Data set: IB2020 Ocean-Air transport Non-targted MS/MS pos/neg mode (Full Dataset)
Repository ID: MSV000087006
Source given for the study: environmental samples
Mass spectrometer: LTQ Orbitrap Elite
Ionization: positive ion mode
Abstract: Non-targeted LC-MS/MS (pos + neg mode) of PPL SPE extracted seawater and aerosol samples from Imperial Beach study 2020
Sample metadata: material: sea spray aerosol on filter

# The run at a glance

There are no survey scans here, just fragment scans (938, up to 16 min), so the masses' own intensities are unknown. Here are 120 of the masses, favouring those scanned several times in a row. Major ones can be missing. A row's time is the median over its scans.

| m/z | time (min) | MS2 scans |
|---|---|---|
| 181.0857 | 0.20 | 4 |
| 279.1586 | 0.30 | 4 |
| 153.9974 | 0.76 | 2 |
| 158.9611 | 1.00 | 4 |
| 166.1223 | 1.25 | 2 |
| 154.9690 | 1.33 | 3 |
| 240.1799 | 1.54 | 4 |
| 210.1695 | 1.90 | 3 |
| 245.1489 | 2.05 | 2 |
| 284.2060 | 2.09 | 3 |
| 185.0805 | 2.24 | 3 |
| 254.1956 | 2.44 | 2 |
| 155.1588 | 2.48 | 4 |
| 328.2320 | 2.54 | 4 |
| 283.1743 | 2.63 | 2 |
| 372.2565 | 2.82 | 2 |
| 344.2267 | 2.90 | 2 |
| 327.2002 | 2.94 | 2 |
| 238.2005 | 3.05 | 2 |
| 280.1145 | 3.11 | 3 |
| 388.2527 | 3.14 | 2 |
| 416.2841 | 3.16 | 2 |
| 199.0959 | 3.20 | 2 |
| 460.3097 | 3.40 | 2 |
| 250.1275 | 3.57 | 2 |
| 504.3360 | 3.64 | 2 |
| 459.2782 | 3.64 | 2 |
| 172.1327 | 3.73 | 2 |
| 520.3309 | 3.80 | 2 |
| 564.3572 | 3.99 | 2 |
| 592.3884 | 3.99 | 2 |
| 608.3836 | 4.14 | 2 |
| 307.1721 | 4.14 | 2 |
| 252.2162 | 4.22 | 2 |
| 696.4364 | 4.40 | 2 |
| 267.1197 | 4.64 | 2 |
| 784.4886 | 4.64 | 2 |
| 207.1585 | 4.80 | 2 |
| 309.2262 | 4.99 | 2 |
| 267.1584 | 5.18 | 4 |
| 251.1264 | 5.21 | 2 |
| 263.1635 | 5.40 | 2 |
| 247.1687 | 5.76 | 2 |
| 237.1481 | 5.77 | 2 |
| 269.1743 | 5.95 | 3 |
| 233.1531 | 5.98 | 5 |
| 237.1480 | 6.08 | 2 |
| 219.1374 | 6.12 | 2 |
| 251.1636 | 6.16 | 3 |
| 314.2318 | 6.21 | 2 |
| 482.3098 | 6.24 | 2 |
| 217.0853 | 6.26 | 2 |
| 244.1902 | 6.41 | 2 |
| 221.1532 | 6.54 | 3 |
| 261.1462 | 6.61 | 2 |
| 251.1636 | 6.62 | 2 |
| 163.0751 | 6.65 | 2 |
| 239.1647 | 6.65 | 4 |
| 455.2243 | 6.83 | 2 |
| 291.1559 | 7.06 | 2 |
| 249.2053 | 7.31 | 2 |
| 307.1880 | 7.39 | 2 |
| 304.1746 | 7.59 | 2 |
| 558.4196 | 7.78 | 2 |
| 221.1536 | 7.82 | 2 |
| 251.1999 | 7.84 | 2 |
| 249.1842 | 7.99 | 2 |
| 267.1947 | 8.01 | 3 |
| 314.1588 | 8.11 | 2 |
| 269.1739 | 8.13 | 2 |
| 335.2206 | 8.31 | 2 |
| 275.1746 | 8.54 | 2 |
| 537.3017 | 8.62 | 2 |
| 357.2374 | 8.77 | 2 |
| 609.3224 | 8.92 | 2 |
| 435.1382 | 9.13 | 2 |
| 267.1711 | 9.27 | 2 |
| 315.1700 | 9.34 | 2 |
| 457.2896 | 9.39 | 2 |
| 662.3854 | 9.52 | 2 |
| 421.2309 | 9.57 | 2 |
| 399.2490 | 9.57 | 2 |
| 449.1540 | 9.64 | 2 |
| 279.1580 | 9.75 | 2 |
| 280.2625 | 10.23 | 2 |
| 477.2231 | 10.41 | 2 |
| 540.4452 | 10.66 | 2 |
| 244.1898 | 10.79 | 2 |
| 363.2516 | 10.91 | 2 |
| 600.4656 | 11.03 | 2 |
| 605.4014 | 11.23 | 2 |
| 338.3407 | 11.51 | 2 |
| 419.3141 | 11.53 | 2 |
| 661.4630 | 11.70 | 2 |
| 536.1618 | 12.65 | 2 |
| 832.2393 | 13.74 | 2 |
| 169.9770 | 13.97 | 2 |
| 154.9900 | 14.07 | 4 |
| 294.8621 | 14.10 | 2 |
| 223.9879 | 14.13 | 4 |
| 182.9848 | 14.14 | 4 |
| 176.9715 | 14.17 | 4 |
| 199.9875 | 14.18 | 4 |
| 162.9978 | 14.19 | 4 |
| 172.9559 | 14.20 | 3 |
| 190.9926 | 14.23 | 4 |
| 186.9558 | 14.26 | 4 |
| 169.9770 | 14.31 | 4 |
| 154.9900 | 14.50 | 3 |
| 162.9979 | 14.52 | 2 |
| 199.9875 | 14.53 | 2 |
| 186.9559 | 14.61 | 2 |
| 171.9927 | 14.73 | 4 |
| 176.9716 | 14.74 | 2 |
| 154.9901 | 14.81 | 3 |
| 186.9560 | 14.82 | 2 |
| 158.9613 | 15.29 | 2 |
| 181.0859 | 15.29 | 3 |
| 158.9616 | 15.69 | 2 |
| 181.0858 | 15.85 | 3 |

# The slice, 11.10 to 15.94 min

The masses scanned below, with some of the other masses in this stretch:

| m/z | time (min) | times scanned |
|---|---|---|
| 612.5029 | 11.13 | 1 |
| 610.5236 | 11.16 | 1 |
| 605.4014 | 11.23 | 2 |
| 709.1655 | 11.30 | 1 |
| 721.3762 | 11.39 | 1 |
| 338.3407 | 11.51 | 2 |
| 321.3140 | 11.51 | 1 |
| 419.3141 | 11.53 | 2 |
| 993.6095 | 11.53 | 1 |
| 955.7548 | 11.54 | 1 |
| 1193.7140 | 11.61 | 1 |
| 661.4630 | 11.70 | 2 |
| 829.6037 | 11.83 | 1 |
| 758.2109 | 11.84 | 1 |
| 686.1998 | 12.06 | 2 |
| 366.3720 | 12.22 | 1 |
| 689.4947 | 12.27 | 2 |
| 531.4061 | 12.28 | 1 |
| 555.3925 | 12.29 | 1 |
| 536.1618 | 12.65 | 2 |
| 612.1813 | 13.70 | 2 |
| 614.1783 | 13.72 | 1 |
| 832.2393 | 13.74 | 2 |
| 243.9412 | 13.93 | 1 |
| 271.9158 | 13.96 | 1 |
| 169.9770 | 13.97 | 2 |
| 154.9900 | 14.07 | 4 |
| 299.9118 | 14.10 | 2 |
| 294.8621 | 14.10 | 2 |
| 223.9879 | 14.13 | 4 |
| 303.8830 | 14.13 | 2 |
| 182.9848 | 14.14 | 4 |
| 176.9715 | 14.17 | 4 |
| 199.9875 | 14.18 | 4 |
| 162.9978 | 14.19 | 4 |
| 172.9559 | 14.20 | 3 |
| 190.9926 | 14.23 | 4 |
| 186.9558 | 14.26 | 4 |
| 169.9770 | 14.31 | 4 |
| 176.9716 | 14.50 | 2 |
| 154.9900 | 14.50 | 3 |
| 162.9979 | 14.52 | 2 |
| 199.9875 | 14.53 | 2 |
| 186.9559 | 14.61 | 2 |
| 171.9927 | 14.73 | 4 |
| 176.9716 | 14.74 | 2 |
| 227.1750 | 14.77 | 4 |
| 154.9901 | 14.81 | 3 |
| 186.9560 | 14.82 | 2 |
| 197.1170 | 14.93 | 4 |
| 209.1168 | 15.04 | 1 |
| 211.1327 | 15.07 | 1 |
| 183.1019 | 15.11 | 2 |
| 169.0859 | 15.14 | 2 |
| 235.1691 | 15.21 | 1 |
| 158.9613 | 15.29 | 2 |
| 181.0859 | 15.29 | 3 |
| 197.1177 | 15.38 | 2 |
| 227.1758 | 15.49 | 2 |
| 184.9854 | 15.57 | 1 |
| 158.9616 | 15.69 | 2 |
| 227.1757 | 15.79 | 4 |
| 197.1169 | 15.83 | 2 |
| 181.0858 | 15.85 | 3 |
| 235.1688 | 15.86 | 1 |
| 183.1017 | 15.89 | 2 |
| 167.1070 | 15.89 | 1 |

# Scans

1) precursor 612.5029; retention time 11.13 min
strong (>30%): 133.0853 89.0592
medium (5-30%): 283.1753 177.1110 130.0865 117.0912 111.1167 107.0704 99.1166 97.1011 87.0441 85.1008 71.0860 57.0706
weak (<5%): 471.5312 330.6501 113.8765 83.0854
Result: [M+NH4]+ of C32H66O9; a weak lead is CCCCCCCCCCCCCCCCOCCOCCOCCOCCOCCOCCOCCOCCO or something close to it. Confidence 0.68. Class: Organooxygen compounds.
Annotated peaks:
  117.0912 C6H13O2+
  111.1167 C8H15+
  107.0704 C4H11O3+
  99.1166 C7H15+
  97.1011 C7H13+
  87.0441 C4H7O2+
  85.1008 C6H13+
  83.0854 C6H11+
  71.0860 C5H11+
  57.0706 C4H9+

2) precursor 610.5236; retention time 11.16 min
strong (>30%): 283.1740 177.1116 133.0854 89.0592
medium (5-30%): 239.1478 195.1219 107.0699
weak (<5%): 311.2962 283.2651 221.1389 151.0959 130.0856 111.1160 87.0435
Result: Ion formula probably C33H72NO8+. Confidence 0.53.
Annotated peaks:
  283.1740 C12H27O7+
  239.1478 C10H23O6+
  195.1219 C8H19O5+
  151.0959 C6H15O4+
  107.0699 C4H11O3+

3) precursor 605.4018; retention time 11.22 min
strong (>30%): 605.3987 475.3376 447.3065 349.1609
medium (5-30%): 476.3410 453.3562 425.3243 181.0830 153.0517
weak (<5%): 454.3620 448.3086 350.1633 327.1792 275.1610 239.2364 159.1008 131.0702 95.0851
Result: Ion formula probably C33H58NaO8+.
Annotated peaks:
  605.3987 C33H58NaO8+ (precursor)
  475.3376 C27H48NaO5+
  453.3562 C27H49O5+
  447.3065 C25H44NaO5+
  425.3243 C25H45O5+
  349.1609 C17H26NaO6+
  327.1792 C17H27O6+
  275.1610 C15H24NaO3+
  239.2364 C16H31O+
  181.0830 C8H14NaO3+
  159.1008 C8H15O3+
  153.0517 C6H10NaO3+
  131.0702 C6H11O3+
  95.0851 C7H11+

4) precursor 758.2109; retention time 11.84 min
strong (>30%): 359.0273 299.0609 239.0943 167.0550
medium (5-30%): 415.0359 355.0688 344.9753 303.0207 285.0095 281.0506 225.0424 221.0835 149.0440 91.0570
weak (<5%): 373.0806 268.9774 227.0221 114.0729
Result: Reads as siloxane background ion. Confidence 0.95.

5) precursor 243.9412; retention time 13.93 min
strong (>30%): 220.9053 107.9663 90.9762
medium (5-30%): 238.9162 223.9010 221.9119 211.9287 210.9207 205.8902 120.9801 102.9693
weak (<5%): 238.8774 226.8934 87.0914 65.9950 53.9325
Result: Reads as inorganic or metal-containing ion. Confidence 0.80.

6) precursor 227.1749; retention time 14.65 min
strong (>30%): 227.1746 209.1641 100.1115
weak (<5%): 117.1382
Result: [M+H]+ of C12H22N2O2; best candidate, uncertain: 1,8-diazacyclotetradecane-2,7-dione, O=C1CCCCC(=O)NCCCCCCN1. Confidence 0.65.
Annotated peaks:
  227.1746 C12H23N2O2+ (precursor)
  209.1641 C12H21N2O+
  100.1115 C6H14N+
Chance of each structure for C12H22N2O2 [M+H]+:
  1,8-diazacyclotetradecane-2,7-dione, O=C1CCCCC(=O)NCCCCCCN1 (65%)
  other (35%)

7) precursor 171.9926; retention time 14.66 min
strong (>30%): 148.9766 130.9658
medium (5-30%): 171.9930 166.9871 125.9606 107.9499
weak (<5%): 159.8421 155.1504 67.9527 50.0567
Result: Reads as inorganic or metal-containing ion. Confidence 0.80.

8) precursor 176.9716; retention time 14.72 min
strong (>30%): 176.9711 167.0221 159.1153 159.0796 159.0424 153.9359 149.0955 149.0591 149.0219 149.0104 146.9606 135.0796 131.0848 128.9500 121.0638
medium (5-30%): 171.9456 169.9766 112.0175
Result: Mass differences fit CH2O to 146.9606.

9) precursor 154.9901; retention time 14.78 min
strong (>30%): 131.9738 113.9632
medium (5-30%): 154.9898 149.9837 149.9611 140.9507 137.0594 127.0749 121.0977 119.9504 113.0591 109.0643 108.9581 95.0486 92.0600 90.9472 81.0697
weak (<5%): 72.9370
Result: Reads as inorganic or metal-containing ion. Confidence 0.80.

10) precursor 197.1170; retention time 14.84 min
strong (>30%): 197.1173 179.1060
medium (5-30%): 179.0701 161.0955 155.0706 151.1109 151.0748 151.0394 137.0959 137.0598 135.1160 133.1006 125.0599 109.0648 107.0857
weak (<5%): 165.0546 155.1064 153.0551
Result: [M+H]+ of C11H16O3; probably Loliolide, CC1(C)CC(O)CC2(C)OC(=O)C=C12 or a near isomer. Confidence 0.81. Class: Benzofurans.
Annotated peaks:
  197.1173 C11H17O3+ (precursor)
  179.1060 C11H15O2+
  161.0955 C11H13O+
  155.1064 C9H15O2+
  155.0706 C8H11O3+
  151.1109 C10H15O+
  151.0748 C9H11O2+
  137.0959 C9H13O+
  137.0598 C8H9O2+
  135.1160 C10H15+
  133.1006 C10H13+
  125.0599 C7H9O2+
  109.0648 C7H9O+
  107.0857 C8H11+
Chance of each structure for C11H16O3 [M+H]+:
  Loliolide, CC1(C)CC(O)CC2(C)OC(=O)C=C12 (42%)
  other (58%)

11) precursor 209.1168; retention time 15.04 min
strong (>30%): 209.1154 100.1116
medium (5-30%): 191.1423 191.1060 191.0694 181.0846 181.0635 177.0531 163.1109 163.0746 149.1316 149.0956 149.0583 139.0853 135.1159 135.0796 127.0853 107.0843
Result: Ion formula probably C12H17O3+. Confidence 0.81.
Annotated peaks:
  209.1154 C12H17O3+ (precursor)
  191.1060 C12H15O2+
  181.0846 C10H13O3+
  163.1109 C11H15O+
  163.0746 C10H11O2+
  149.0956 C10H13O+
  149.0583 C9H9O2+
  135.1159 C10H15+
  135.0796 C9H11O+
  107.0843 C8H11+

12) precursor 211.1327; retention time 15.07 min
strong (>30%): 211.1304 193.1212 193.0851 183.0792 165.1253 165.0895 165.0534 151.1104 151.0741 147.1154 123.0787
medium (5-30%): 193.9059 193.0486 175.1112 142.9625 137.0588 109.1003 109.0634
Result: Ion formula probably C12H19O3+.

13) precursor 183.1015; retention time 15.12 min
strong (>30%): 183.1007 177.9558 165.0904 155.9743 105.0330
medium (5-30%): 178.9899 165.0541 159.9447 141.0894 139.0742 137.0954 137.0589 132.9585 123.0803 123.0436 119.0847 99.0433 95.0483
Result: Ion C10H15O3+, likely [M+H]+ of C10H14O3; structure open. Confidence 0.79.
Annotated peaks:
  183.1007 C10H15O3+ (precursor)
  165.0904 C10H13O2+
  141.0894 C8H13O2+
  139.0742 C8H11O2+
  137.0954 C9H13O+
  137.0589 C8H9O2+
  123.0803 C8H11O+
  123.0436 C7H7O2+
  119.0847 C9H11+
  105.0330 C7H5O+
  99.0433 C5H7O2+
  95.0483 C6H7O+

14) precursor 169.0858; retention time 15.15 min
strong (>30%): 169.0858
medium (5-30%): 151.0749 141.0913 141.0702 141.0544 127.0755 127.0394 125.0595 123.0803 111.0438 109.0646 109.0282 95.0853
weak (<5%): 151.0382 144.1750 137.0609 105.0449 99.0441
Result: Ion C9H13O3+, likely [M+H]+ of C9H12O3; structure open. Confidence 0.80.
Annotated peaks:
  169.0858 C9H13O3+ (precursor)
  151.0749 C9H11O2+
  141.0913 C8H13O2+
  141.0544 C7H9O3+
  127.0755 C7H11O2+
  127.0394 C6H7O3+
  125.0595 C7H9O2+
  123.0803 C8H11O+
  111.0438 C6H7O2+
  109.0646 C7H9O+
  109.0282 C6H5O2+
  99.0441 C5H7O2+
  95.0853 C7H11+
Chance of each structure for C9H12O3 [M+H]+:
  3-methyl-2-(3-oxobutyl)-2H-furan-5-one, CC(=O)CCC1OC(=O)C=C1C (11%)
  3,5-dimethyl-5-(2-oxopropyl)furan-2-one, CC(=O)CC1(C)C=C(C)C(=O)O1 (4%)
  8-oxaspiro[4.5]decane-7,9-dione, O=C1CC2(CCCC2)CC(=O)O1 (3%)
  other (82%)

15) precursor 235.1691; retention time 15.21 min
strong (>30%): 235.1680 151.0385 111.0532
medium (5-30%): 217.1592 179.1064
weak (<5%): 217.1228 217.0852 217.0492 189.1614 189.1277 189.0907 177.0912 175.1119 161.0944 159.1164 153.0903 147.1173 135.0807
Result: Ion formula probably C15H23O2+. This scan alone may not settle the call.

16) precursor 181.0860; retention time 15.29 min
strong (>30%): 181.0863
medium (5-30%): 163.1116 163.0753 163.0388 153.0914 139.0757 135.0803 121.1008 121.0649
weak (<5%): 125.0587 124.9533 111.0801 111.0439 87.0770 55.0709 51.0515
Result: Ion C10H13O3+, likely [M+H]+ of C10H12O3; structure open. Confidence 0.82.
Annotated peaks:
  181.0863 C10H13O3+ (precursor)
  163.0753 C10H11O2+
  139.0757 C8H11O2+
  135.0803 C9H11O+
  125.0587 C7H9O2+
  121.0649 C8H9O+
  111.0801 C7H11O+
  111.0439 C6H7O2+

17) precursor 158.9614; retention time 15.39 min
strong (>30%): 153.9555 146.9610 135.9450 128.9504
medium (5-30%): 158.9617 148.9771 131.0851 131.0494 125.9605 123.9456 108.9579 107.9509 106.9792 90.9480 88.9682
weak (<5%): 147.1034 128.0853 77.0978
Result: Reads as salt cluster ion. Confidence 0.80.

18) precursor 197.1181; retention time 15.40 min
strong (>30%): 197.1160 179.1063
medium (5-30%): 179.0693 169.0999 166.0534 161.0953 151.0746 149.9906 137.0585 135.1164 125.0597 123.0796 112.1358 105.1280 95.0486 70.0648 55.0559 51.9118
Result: Mass differences fit H2O to 179.1063. Small ions: 151.0746 C9H11O2+, 135.1164 C10H15+, 123.0796 C8H11O+, 95.0486 C6H7O+.

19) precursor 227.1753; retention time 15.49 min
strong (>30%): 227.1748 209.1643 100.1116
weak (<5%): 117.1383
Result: [M+H]+ of C12H22N2O2; best candidate, uncertain: 1,8-diazacyclotetradecane-2,7-dione, O=C1CCCCC(=O)NCCCCCCN1. Confidence 0.64.
Annotated peaks:
  227.1748 C12H23N2O2+ (precursor)
  209.1643 C12H21N2O+
  100.1116 C6H14N+
Chance of each structure for C12H22N2O2 [M+H]+:
  1,8-diazacyclotetradecane-2,7-dione, O=C1CCCCC(=O)NCCCCCCN1 (64%)
  other (36%)

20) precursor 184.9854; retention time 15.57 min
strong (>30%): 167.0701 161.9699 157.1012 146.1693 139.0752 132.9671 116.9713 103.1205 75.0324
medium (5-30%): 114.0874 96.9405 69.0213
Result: Reads as inorganic or metal-containing ion. This scan alone may not settle the call. Confidence 0.78.

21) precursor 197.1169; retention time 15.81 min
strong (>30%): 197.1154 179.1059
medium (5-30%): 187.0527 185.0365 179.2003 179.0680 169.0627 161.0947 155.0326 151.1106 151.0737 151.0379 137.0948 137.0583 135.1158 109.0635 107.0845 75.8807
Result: [M+H]+ of C11H16O3; best candidate, uncertain: Loliolide, CC1(C)CC(O)CC2(C)OC(=O)C=C12. This scan alone may not settle the call. Confidence 0.62.
Annotated peaks:
  197.1154 C11H17O3+ (precursor)
  179.1059 C11H15O2+
  161.0947 C11H13O+
  151.1106 C10H15O+
  137.0948 C9H13O+
  137.0583 C8H9O2+
  135.1158 C10H15+
  109.0635 C7H9O+
  107.0845 C8H11+
Chance of each structure for C11H16O3 [M+H]+:
  Loliolide, CC1(C)CC(O)CC2(C)OC(=O)C=C12 (62%)
  other (38%)

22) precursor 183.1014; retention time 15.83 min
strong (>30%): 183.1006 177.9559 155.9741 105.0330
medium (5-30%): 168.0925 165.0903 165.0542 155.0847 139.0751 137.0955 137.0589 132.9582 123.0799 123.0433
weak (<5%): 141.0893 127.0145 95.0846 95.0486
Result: Ion C10H15O3+, likely [M+H]+ of C10H14O3; structure open. Confidence 0.78.
Annotated peaks:
  183.1006 C10H15O3+ (precursor)
  165.0903 C10H13O2+
  139.0751 C8H11O2+
  137.0955 C9H13O+
  137.0589 C8H9O2+
  123.0799 C8H11O+
  123.0433 C7H7O2+
  105.0330 C7H5O+
  95.0846 C7H11+
  95.0486 C6H7O+

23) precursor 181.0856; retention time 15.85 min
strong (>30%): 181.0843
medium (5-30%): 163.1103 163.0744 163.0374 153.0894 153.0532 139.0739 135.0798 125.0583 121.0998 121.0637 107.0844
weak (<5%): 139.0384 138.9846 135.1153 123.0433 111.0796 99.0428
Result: Composition C10H13O3+; not identified further. This scan alone may not settle the call. Confidence 0.94.
Annotated peaks:
  181.0843 C10H13O3+ (precursor)
  163.0744 C10H11O2+
  153.0894 C9H13O2+
  153.0532 C8H9O3+
  139.0739 C8H11O2+
  139.0384 C7H7O3+
  135.0798 C9H11O+
  125.0583 C7H9O2+
  123.0433 C7H7O2+
  121.0637 C8H9O+
  111.0796 C7H11O+
  107.0844 C8H11+
  99.0428 C5H7O2+

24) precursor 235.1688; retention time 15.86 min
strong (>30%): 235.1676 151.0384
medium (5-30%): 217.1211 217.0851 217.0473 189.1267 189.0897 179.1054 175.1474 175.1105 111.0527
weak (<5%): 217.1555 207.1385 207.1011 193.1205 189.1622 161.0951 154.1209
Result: Composition C15H23O2+; not identified further. This scan alone may not settle the call.

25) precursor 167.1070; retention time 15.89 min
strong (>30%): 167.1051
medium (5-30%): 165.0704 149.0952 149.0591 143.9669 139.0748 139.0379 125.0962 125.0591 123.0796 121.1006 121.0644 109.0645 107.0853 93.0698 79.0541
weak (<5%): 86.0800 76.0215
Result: Mass differences fit C2H4 to 139.0748, C3H6 to 125.0591, CH2O2 to 121.1006, C2H6O to 121.0644. Small ions: 149.0952 C10H13O+, 139.0748 C8H11O2+, 125.0591 C7H9O2+, 123.0796 C8H11O+, 121.1006 C9H13+, 121.0644 C8H9O+, 109.0645 C7H9O+, 107.0853 C8H11+, 93.0698 C7H9+, 79.0541 C6H7+.

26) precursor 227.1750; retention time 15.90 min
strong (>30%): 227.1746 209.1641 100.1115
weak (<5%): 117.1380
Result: [M+H]+ of C12H22N2O2; best candidate, uncertain: 1,8-diazacyclotetradecane-2,7-dione, O=C1CCCCC(=O)NCCCCCCN1. Confidence 0.65.
Annotated peaks:
  227.1746 C12H23N2O2+ (precursor)
  209.1641 C12H21N2O+
  100.1115 C6H14N+
Chance of each structure for C12H22N2O2 [M+H]+:
  1,8-diazacyclotetradecane-2,7-dione, O=C1CCCCC(=O)NCCCCCCN1 (65%)
  other (35%)

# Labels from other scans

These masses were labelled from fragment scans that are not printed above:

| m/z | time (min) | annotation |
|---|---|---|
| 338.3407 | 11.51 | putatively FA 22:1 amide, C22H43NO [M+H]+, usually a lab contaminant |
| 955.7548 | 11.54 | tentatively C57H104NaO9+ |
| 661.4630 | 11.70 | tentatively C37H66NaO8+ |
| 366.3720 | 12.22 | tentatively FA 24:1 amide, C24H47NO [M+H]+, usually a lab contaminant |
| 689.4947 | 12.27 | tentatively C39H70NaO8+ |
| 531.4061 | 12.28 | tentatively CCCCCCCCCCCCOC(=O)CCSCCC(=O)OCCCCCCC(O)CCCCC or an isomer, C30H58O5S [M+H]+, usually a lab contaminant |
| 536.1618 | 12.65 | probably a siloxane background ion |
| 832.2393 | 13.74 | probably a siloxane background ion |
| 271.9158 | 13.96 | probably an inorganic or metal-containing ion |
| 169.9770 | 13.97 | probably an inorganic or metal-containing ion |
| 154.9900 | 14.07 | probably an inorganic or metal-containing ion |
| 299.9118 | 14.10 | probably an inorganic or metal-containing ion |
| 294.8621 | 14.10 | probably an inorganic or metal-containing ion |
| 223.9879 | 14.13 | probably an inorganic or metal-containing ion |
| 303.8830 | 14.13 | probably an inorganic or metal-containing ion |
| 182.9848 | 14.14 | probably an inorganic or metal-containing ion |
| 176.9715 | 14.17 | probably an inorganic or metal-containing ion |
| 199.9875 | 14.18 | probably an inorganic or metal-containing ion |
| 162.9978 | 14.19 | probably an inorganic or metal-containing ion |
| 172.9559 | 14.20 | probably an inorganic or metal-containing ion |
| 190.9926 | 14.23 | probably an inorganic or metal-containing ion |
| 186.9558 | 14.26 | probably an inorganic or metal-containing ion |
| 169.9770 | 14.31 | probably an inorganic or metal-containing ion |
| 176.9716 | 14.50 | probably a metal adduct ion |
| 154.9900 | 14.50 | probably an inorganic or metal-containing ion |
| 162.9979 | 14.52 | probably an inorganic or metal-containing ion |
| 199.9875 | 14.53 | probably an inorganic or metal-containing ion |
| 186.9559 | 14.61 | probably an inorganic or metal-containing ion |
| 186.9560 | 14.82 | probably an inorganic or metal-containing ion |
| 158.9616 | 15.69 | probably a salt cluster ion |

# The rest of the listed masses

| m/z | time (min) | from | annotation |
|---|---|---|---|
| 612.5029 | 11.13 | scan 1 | tentatively CCCCCCCCCCCCCCCCOCCOCCOCCOCCOCCOCCOCCOCCO or an isomer, C32H66O9 [M+NH4]+, usually a lab contaminant |
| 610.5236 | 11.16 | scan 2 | tentatively C33H72NO8+ |
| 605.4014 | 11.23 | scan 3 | tentatively C33H58NaO8+ |
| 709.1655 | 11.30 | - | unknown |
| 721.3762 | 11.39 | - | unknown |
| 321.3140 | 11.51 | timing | probably [M+H-NH3]+ of the molecule that gives 338.3407 (putatively FA 22:1 amide), usually a lab contaminant |
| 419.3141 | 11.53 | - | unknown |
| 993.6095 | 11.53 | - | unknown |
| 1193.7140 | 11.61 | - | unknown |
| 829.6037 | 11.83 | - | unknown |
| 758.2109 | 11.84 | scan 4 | probably a siloxane background ion |
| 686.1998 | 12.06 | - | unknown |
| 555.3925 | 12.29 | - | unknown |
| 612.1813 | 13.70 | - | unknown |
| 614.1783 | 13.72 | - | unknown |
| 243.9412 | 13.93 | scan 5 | probably an inorganic or metal-containing ion |
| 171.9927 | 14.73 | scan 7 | probably an inorganic or metal-containing ion |
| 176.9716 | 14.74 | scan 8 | unknown |
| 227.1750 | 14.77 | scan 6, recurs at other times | tentatively 1,8-diazacyclotetradecane-2,7-dione, C12H22N2O2 [M+H]+, usually a lab contaminant (perhaps background, or a peak's tail) |
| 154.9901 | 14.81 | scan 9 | probably an inorganic or metal-containing ion |
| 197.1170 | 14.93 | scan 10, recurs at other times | likely Loliolide or an isomer, C11H16O3 [M+H]+ (perhaps background, or a peak's tail) |
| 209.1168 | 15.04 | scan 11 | tentatively C12H17O3+ |
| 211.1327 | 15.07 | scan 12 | tentatively C12H19O3+ |
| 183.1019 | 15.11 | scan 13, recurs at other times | probably C10H14O3 [M+H]+ (perhaps background, or a peak's tail) |
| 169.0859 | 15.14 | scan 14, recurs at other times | probably C9H12O3 [M+H]+ (perhaps background, or a peak's tail) |
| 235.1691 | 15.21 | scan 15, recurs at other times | tentatively C15H23O2+ (perhaps background, or a peak's tail) |
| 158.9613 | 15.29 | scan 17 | probably a salt cluster ion |
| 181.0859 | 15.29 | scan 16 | probably C10H12O3 [M+H]+ |
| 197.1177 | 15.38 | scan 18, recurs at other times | unknown (perhaps background, or a peak's tail) |
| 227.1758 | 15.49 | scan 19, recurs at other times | tentatively 1,8-diazacyclotetradecane-2,7-dione, C12H22N2O2 [M+H]+, usually a lab contaminant (perhaps background, or a peak's tail) |
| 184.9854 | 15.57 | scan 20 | probably an inorganic or metal-containing ion |
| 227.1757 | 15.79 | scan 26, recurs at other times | tentatively 1,8-diazacyclotetradecane-2,7-dione, C12H22N2O2 [M+H]+, usually a lab contaminant (perhaps background, or a peak's tail) |
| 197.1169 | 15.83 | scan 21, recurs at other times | tentatively Loliolide, C11H16O3 [M+H]+ (perhaps background, or a peak's tail) |
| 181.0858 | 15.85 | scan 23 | probably C10H13O3+ |
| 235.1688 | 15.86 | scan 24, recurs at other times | probably C15H23O2+ (perhaps background, or a peak's tail) |
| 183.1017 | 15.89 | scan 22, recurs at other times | probably C10H14O3 [M+H]+ (perhaps background, or a peak's tail) |
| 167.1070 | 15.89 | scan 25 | unknown |

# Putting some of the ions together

- At 11.51 min, 2 masses probably come from one molecule, putatively FA 22:1 amide (C22H43NO), usually a lab contaminant: 338.3407 [M+H]+ and 321.3140 [M+H-NH3]+.